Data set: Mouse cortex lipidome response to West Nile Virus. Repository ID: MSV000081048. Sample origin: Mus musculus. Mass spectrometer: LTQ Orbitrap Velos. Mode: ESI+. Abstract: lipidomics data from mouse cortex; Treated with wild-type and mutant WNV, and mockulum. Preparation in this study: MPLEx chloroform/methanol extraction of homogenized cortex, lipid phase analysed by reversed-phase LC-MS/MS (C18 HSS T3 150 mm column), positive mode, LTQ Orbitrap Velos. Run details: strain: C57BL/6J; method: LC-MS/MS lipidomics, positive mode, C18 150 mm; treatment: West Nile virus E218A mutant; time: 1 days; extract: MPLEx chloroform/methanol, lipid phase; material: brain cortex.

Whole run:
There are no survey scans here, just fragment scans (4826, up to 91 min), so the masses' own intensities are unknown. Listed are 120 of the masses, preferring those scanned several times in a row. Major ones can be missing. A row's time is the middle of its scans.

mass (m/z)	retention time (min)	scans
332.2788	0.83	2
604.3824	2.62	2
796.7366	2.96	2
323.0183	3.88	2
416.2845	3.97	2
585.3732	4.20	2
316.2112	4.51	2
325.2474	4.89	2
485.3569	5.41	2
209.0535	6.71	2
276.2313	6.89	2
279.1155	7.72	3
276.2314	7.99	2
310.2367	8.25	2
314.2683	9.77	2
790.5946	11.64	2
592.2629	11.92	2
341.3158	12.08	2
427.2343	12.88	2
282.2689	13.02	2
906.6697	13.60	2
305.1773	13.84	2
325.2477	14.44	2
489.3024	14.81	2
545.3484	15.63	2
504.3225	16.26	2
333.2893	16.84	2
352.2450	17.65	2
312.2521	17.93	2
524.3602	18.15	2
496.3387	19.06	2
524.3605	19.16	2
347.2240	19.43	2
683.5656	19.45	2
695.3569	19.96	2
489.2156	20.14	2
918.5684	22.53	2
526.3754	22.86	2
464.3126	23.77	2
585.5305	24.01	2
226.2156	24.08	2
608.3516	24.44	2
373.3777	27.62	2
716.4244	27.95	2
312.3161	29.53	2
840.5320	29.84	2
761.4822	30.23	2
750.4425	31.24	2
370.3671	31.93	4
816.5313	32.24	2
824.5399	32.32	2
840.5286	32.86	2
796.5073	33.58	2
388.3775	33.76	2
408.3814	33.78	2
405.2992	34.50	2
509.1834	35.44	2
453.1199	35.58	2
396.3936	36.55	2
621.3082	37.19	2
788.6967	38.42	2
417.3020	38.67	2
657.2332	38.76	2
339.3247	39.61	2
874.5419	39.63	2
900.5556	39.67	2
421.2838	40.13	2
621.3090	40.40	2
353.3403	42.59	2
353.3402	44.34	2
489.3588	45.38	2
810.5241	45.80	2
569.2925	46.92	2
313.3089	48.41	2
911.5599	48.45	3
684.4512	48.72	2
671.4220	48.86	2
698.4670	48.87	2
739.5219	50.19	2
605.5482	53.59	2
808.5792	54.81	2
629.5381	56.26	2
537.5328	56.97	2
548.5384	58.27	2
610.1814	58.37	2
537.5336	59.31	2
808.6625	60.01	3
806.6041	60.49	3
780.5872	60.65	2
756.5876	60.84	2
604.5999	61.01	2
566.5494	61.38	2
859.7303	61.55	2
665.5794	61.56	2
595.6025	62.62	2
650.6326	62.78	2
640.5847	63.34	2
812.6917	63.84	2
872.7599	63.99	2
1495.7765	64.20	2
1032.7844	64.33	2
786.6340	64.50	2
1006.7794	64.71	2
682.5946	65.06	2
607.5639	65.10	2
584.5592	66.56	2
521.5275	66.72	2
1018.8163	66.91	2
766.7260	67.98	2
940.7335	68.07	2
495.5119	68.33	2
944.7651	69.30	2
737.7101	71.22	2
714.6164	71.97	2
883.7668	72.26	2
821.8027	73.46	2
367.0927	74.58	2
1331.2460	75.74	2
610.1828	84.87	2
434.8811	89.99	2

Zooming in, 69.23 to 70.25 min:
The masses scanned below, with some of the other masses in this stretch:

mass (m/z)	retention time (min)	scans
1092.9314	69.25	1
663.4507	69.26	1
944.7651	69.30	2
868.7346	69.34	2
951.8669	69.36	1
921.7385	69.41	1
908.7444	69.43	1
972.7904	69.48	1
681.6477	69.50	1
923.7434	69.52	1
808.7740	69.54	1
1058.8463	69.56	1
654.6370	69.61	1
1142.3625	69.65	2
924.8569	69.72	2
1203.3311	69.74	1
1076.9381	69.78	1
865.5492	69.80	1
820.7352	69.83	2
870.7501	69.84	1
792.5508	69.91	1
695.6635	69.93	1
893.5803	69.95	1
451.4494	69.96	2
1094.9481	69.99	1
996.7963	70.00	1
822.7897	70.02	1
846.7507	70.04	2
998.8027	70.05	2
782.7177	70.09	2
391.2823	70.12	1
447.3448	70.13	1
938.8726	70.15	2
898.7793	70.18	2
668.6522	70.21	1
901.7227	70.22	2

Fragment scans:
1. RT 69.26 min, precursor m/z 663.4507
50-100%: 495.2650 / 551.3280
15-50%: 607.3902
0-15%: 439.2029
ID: [M+H]+ of C42H63O4P, probably Tris(2,4-di-tert-butylphenyl)phosphate, CC(C)(C)c1ccc(OP(=O)(Oc2ccc(C(C)(C)C)cc2C(C)(C)C)Oc2ccc(C(C)(C)C)cc2C(C)(C)C)c(C(C)(C)C)c1. (p = 0.80). Class: Organic phosphoric acids and derivatives.
Peak formulas, by exact mass:
- 439.2029 C26H32O4P+
- 495.2650 C30H40O4P+
- 551.3280 C34H48O4P+
- 607.3902 C38H56O4P+
Ranked candidates for C42H63O4P [M+H]+:
- Tris(2,4-di-tert-butylphenyl)phosphate, CC(C)(C)c1ccc(OP(=O)(Oc2ccc(C(C)(C)C)cc2C(C)(C)C)Oc2ccc(C(C)(C)C)cc2C(C)(C)C)c(C(C)(C)C)c1: 0.80
- tris(3,5-ditert-butylphenyl) phosphate, CC(C)(C)c1cc(OP(=O)(Oc2cc(C(C)(C)C)cc(C(C)(C)C)c2)Oc2cc(C(C)(C)C)cc(C(C)(C)C)c2)cc(C(C)(C)C)c1: 0.04
- other: 0.16

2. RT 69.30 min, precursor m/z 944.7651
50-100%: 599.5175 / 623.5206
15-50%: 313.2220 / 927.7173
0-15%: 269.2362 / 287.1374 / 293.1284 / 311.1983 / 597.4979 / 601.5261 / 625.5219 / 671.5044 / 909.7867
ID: Ion formula probably C61H102NO6+.
Peak formulas, by exact mass:
- 599.5175 C43H67O+
- 623.5206 C45H67O+
- 671.5044 C45H67O4+

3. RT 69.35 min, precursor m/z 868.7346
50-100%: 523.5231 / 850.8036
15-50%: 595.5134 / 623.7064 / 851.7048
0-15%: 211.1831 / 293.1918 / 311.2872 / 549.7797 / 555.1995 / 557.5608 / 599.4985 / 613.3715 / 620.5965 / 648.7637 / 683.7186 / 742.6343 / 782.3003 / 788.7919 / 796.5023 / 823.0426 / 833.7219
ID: Ion formula probably C55H98NO6+.

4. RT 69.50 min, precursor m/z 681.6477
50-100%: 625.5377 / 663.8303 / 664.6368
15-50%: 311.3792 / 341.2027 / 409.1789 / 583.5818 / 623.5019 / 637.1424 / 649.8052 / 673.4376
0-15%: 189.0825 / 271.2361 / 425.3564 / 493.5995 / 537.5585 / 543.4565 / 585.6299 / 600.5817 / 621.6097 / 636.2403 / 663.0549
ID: Ion formula probably C42H85N2O4+.

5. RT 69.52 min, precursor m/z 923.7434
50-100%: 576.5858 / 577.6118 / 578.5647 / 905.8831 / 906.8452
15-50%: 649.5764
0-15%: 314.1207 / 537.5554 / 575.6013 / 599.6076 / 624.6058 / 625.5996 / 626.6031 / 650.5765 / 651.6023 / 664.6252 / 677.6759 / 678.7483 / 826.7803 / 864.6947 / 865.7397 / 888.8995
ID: Ion formula probably C57H104KO6+.

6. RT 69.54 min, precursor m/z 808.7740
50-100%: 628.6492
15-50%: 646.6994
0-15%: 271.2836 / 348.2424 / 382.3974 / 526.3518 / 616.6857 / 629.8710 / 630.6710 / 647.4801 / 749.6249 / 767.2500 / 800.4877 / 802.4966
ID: Ion formula probably C51H102NO5+.

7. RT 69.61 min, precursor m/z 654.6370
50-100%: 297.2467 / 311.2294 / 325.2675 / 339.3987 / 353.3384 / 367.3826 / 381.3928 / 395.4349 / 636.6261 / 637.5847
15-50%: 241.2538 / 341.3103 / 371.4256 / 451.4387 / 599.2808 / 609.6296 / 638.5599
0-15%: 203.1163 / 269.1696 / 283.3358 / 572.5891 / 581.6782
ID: Ion formula probably C41H84NO4+.

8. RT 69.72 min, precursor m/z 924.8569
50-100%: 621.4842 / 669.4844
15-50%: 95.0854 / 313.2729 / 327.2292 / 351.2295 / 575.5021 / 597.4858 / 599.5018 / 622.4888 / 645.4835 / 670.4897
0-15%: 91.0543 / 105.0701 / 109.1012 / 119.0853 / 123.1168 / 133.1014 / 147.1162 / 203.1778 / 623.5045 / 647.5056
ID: Low-mass fragments fit 147.1162 C11H15+, 133.1014 C10H13+, 123.1168 C9H15+, 119.0853 C9H11+, 109.1012 C8H13+, 105.0701 C8H9+, 95.0854 C7H11+, 91.0543 C7H7+.

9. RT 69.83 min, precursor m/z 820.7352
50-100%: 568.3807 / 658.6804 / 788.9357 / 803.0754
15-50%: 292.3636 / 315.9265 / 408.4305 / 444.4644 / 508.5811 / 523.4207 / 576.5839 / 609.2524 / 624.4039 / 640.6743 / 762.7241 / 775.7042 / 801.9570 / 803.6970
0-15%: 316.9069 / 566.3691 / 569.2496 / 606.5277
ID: Composition C51H98NO6+; not identified further. This scan alone may not settle the call.

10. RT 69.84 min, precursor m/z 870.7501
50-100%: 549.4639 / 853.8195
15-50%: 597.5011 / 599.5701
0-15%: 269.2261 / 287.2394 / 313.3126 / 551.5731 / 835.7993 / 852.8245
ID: Ion formula probably C55H100NO6+. Some main peaks are unassigned, so the spectrum may be mixed.

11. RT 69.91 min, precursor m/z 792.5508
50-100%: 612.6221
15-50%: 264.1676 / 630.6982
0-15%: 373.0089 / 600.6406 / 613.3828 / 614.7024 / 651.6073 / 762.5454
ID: Ion formula probably C45H79NO8P+. Some main peaks are unassigned, so the spectrum may be mixed.

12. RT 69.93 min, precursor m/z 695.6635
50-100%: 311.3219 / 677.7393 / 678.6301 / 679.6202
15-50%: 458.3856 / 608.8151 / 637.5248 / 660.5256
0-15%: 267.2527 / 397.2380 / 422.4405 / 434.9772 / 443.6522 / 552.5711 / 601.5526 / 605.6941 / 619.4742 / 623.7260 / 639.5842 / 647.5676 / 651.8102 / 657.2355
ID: Likely inorganic or metal-containing ion. (p = 0.65)

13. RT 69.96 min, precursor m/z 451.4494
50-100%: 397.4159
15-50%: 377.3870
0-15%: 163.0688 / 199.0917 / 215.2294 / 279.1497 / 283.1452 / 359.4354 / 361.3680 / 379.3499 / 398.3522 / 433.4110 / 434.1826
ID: Ion formula probably C30H59O2+.

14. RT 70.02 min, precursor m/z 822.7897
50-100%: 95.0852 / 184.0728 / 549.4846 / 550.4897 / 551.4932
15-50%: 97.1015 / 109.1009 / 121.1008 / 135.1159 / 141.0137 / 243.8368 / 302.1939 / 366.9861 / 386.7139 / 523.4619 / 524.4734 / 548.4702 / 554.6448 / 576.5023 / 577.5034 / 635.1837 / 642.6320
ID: Low-mass fragments fit 135.1159 C10H15+, 121.1008 C9H13+, 109.1009 C8H13+, 97.1015 C7H13+, 95.0852 C7H11+.

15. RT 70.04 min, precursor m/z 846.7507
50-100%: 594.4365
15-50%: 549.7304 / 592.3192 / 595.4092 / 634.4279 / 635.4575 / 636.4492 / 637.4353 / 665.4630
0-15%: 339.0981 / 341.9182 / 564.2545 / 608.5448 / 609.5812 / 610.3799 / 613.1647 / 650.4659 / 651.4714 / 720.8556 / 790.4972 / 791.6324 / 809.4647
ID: Ion formula probably C53H100NO6+.

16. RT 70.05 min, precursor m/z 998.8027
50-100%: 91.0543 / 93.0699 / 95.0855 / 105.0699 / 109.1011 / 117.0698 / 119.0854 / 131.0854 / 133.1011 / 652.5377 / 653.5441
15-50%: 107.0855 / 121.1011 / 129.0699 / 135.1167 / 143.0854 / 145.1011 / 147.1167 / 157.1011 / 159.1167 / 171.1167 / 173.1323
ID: Ion formula probably C65H106NO6+. What was isolated is the M+2 isotope of that ion. (p = 0.84)

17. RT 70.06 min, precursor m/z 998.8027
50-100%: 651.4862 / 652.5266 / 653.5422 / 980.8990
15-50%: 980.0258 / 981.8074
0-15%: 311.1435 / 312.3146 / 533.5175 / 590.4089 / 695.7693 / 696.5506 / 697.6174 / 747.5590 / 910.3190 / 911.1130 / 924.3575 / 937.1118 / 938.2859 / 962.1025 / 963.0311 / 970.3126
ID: Composition C65H106NO6+; not identified further. What was isolated is the M+2 isotope of that ion.

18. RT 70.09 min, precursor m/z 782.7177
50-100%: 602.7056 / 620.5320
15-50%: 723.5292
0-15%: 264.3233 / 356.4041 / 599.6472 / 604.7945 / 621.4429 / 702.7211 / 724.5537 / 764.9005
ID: Composition C48H96NO6+; not identified further. This scan alone may not settle the call.

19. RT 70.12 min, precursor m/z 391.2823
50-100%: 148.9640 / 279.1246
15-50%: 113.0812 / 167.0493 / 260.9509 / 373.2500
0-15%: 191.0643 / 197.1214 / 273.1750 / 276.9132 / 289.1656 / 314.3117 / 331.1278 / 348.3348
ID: Ion formula probably C24H39O4+. This scan alone may not settle the call. Some main peaks are unassigned, so the spectrum may be mixed.

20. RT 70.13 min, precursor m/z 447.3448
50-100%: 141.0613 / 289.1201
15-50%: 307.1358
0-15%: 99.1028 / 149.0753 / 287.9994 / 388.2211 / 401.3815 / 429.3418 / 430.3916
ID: Ion formula probably C28H47O4+. This scan alone may not settle the call. Some main peaks are unassigned, so the spectrum may be mixed.

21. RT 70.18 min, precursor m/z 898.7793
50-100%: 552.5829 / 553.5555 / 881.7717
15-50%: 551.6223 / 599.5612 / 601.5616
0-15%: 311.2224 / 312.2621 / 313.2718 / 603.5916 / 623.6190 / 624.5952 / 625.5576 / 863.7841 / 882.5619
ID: Ion formula probably C57H104NO6+. This scan alone may not settle the call. (p = 0.73).
Peak formulas, by exact mass:
- 553.5555 C36H73O3+
- 599.5612 C37H75O5+
- 625.5576 C42H73O3+

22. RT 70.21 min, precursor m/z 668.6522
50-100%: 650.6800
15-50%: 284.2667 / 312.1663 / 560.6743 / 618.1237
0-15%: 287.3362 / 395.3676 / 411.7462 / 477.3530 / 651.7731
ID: Ion formula probably C42H86NO4+. This scan alone may not settle the call.

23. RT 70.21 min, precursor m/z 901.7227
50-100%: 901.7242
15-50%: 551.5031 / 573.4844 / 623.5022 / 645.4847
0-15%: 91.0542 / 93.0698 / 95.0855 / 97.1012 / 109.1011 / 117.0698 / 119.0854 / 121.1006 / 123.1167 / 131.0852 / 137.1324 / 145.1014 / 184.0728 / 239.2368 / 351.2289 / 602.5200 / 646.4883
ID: Ion formula probably C57H98NaO6+.
Peak formulas, by exact mass:
- 95.0855 C7H11+
- 109.1011 C8H13+
- 123.1167 C9H15+
- 239.2368 C16H31O+
- 351.2289 C22H32NaO2+
- 645.4847 C41H66NaO4+
- 901.7242 C57H98NaO6+ precursor

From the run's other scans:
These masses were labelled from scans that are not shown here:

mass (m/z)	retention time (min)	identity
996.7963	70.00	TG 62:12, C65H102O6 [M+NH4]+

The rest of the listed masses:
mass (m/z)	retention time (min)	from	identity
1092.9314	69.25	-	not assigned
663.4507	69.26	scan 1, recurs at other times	likely Tris(2,4-di-tert-butylphenyl)phosphate, C42H63O4P [M+H]+, usually a lab contaminant (perhaps background, or a peak's tail)
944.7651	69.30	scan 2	tentatively C61H102NO6+
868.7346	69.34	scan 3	tentatively C55H98NO6+
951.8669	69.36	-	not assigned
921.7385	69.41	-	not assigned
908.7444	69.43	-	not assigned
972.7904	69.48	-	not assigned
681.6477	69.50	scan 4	tentatively C42H85N2O4+
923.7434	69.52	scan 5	tentatively C57H104KO6+
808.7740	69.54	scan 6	tentatively C51H102NO5+
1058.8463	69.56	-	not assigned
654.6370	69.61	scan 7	tentatively C41H84NO4+
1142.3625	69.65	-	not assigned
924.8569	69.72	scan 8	not assigned
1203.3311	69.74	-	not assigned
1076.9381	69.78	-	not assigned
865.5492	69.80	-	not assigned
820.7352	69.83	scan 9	probably C51H98NO6+
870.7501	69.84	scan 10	tentatively C55H100NO6+ (the spectrum may be mixed)
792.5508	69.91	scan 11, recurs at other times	tentatively C45H79NO8P+ (the spectrum may be mixed) (perhaps background, or a peak's tail)
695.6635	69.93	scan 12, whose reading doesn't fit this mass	not assigned
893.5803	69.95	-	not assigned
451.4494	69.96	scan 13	tentatively C30H59O2+
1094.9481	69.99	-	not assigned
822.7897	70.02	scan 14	not assigned
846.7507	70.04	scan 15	tentatively C53H100NO6+
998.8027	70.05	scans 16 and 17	perhaps an isotope peak of C65H106NO6+
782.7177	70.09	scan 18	probably C48H96NO6+
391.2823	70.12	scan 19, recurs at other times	tentatively C24H39O4+ (the spectrum may be mixed) (perhaps background, or a peak's tail)
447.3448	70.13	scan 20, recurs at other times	tentatively C28H47O4+ (the spectrum may be mixed) (perhaps background, or a peak's tail)
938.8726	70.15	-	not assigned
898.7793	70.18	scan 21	tentatively C57H104NO6+
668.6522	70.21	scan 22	tentatively C42H86NO4+
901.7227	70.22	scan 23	tentatively C57H98NaO6+